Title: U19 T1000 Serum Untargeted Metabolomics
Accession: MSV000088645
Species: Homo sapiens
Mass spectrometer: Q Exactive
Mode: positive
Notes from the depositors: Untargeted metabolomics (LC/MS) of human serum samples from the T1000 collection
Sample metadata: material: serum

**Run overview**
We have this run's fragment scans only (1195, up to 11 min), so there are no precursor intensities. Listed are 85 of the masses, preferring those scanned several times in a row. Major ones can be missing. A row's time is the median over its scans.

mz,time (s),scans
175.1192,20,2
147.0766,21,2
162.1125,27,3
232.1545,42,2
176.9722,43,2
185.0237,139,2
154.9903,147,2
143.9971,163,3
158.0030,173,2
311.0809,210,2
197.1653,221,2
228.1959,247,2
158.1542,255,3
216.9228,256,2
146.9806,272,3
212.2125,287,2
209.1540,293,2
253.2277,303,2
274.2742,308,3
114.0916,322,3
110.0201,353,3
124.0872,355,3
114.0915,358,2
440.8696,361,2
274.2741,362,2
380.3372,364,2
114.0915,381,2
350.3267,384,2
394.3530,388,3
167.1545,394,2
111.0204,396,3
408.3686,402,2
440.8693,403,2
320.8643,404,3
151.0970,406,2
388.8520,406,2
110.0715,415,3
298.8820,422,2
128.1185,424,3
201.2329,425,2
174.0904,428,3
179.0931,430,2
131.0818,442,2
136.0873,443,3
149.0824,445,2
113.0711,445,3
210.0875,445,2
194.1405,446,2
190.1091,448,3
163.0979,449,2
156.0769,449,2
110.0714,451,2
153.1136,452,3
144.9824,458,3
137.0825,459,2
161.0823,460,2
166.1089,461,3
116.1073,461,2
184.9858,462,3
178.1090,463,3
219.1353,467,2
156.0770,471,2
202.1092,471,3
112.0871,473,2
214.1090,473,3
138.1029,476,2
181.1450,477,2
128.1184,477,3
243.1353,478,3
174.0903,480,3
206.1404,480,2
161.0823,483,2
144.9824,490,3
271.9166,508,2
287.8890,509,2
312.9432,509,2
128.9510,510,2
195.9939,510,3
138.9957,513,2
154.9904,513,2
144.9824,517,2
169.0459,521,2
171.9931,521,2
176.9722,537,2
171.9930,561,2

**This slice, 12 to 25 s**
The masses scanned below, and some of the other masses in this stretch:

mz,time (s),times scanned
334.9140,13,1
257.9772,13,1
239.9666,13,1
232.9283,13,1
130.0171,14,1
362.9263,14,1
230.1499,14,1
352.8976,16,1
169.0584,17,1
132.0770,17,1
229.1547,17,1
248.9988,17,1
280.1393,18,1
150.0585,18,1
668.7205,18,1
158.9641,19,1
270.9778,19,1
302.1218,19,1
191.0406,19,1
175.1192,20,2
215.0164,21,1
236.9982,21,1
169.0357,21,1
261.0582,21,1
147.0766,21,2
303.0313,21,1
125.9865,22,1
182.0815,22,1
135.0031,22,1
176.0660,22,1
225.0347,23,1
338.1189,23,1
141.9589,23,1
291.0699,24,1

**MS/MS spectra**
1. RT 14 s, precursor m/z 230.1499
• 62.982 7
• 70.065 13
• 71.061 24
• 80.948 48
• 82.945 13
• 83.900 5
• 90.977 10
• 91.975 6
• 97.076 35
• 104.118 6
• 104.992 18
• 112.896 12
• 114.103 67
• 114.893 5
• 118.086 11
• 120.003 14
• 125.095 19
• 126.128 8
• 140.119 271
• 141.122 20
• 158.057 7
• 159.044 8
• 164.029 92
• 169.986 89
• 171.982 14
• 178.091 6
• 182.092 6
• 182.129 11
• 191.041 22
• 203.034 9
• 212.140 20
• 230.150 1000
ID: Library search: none. No formula scored well. Low-mass fragments fit 140.119 C7H14N3+, 114.103 C5H12N3+, 97.076 C5H9N2+, 71.061 C3H7N2+.

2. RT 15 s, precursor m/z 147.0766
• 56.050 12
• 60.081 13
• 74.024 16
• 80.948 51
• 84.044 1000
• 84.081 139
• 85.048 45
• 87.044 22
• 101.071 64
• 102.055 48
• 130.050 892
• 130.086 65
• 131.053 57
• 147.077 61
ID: Putatively Glutamine (C5H10N2O3, [M+H]+): C(=O)(O)C(N)CCC(=N)O.
Fragment ions: 56.050 C3H6N+ (C2H5NO3 lost); 84.044 C4H6NO+ (CH5NO2 lost); 101.071 C4H9N2O+ (CH2O2 lost); 102.055 C4H8NO2+ (CH3NO lost); 130.050 C5H8NO3+ (NH3 lost); 147.077 precursor

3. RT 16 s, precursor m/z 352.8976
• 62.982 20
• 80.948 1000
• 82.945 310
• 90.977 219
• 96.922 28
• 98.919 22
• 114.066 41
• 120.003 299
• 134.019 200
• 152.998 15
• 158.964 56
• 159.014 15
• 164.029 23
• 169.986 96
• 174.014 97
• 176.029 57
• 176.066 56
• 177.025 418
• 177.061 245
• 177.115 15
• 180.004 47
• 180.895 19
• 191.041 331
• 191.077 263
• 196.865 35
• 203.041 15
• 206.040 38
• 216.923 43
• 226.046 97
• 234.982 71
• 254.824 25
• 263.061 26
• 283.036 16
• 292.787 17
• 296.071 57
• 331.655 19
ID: Reads as inorganic or metal-containing ion. This scan alone may not settle the call.

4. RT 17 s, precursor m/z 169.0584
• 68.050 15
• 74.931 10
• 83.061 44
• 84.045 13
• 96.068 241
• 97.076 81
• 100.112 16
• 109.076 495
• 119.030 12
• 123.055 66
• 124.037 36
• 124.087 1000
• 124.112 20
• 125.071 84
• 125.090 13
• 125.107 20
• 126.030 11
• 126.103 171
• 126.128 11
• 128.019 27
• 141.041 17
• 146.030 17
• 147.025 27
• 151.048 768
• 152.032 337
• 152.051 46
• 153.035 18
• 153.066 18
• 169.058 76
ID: Elutes with scan 2, and the two masses fit one molecule, C5H10N2O3, as [M+H]+ there and [M+Na]+ here. The ion is then C5H10N2NaO3+.

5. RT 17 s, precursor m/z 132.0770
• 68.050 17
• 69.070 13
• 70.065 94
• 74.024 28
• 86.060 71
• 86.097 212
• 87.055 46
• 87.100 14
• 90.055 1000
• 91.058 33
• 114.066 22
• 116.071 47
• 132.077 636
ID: Likely Creatine, CN(CC(=O)O)C(=N)N (C4H9N3O2, [M+H]+). Likely class: Carboxylic acids and derivatives.
Fragment ions: 87.055 C3H7N2O+ (CH3NO lost); 90.055 C3H8NO2+ (CH2N2 lost); 132.077 precursor
Chance of each structure for C4H9N3O2 [M+H]+: Creatine, CN(CC(=O)O)C(=N)N, p=0.89; something else, p=0.11

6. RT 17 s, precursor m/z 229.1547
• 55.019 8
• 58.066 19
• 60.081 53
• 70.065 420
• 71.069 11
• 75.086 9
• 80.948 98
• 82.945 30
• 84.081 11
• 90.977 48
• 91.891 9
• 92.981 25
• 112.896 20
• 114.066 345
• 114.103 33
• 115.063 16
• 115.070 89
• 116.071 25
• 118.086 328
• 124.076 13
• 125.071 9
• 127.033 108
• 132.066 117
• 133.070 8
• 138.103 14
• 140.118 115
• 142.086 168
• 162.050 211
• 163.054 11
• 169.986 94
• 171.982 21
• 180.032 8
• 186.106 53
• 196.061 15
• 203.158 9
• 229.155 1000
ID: Best ion formula, uncertain: C11H21N2O3+. This scan alone may not settle the call.

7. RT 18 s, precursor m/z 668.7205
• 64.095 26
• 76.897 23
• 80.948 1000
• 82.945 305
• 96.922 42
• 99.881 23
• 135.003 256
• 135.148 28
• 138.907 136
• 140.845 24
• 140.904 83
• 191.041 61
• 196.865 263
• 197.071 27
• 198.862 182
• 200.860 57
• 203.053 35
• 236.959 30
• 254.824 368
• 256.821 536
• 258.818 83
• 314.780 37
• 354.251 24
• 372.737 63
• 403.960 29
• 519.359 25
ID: Reads as inorganic or metal-containing ion.

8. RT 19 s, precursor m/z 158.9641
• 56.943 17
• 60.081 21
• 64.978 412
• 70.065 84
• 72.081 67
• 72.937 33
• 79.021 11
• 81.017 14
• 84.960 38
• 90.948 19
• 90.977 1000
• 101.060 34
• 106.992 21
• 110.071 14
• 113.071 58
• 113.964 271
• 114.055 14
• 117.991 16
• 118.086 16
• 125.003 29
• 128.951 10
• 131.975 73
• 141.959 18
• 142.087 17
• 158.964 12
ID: Reads as salt cluster ion. This scan alone may not settle the call.

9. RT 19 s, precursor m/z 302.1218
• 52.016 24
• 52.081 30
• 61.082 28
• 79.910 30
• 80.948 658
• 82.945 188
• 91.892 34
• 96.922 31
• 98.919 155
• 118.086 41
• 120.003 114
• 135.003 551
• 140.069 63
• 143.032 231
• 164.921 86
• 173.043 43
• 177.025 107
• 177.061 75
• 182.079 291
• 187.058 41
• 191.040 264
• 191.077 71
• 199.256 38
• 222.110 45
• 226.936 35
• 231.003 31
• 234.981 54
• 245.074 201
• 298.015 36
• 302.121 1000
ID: The ion is C11H21NNaO7+.

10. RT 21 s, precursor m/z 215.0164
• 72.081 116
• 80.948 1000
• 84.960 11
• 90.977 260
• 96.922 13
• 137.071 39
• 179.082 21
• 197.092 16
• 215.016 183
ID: Reads as inorganic or metal-containing ion.

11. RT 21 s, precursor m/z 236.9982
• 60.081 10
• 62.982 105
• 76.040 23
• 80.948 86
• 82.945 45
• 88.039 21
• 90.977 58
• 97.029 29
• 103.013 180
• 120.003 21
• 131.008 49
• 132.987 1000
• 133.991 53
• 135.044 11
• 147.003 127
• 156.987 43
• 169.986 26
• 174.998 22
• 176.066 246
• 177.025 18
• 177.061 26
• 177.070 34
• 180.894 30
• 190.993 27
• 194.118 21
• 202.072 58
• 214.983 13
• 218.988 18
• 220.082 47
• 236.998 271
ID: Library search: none. Formula candidates: C7H10O5PS+ 0.12.

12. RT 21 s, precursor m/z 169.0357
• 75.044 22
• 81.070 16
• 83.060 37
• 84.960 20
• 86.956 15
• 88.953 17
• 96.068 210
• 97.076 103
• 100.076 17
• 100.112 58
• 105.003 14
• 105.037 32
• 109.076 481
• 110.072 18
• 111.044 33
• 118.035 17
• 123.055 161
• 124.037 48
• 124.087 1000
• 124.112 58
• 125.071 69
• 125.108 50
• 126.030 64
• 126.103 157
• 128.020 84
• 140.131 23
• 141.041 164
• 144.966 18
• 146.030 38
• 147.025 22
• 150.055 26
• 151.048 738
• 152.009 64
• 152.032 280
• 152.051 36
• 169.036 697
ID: The ion is C5H5N4O3+. Much of the strong signal is not assigned to this ion.

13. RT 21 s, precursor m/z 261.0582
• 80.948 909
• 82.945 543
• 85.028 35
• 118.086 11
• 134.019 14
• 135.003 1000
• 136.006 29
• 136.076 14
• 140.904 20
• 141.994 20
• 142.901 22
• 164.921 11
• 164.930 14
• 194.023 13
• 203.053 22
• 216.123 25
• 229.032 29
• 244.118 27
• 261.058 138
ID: Best ion formula, uncertain: C8H14NaO8+. Much of the strong signal is not assigned to this ion.

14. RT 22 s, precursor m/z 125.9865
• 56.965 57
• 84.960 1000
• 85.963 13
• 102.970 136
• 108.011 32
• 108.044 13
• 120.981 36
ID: Probably not a sample metabolite as such: calcium adduct ion, CaC3H4NO2+.

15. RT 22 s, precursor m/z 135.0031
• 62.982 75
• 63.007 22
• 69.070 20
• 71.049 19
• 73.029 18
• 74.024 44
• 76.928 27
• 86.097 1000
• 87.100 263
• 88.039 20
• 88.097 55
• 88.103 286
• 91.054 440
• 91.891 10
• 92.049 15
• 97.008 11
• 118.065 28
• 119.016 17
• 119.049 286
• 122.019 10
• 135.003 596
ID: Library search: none. No formula scored well.

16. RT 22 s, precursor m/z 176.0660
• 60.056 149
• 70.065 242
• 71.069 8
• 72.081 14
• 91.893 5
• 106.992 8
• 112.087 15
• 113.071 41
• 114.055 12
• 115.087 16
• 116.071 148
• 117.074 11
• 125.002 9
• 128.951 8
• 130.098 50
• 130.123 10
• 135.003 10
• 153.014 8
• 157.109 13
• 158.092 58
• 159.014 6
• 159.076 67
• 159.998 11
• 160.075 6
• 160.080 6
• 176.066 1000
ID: Best ion formula, uncertain: C5H10N3O4+. May be an in-source fragment.
Fragment ions: 70.065 C4H8N+ (CH2N2O4 lost); 72.081 C4H10N+ (CN2O4 lost); 176.066 precursor

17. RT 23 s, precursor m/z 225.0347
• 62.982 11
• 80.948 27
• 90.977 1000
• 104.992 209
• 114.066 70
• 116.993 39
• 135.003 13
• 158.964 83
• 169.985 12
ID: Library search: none. Formula candidates: C7H14O4PS+ 0.31.

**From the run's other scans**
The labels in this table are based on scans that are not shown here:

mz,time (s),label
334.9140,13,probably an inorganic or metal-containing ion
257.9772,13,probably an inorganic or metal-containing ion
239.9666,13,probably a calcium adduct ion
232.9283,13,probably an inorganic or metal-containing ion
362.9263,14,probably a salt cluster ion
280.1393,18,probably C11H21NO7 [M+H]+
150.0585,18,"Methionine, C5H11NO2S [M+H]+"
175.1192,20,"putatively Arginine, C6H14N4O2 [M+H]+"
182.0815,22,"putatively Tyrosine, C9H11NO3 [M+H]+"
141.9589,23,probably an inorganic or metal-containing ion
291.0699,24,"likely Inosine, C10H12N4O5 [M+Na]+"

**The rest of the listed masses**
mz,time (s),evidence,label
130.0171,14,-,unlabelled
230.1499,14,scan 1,unlabelled
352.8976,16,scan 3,probably an inorganic or metal-containing ion
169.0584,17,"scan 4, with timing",probably [M+Na]+ of the molecule that gives 147.0766 (putatively Glutamine)
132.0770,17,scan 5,"likely Creatine, C4H9N3O2 [M+H]+"
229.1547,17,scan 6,tentatively C11H21N2O3+
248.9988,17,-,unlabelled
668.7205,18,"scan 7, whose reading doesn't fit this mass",unlabelled
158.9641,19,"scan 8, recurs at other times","probably a salt cluster ion (perhaps background, or a peak's tail)"
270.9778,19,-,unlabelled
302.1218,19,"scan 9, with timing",probably [M+Na]+ of the molecule that gives 280.1393 (C11H21NO7)
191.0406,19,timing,probably [M+2Na-H]+ of the molecule that gives 147.0766 (putatively Glutamine)
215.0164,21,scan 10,probably an inorganic or metal-containing ion
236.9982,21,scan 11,unlabelled
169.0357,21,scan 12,probably C5H5N4O3+ (the spectrum may be mixed)
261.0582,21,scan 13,tentatively C8H14NaO8+ (the spectrum may be mixed)
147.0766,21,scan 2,"putatively Glutamine, C5H10N2O3 [M+H]+"
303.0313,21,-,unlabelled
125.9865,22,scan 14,probably a calcium adduct ion
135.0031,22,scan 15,unlabelled
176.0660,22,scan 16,tentatively C5H10N3O4+
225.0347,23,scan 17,unlabelled
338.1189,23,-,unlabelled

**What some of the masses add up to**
- At 18 s, 2 masses probably come from one molecule, C11H21NO7: 280.1393 [M+H]+ and 302.1218 [M+Na]+.
- At 21 s, 3 masses probably come from one molecule, putatively Glutamine (C5H10N2O3): 147.0766 [M+H]+, 169.0584 [M+Na]+ and 191.0406 [M+2Na-H]+.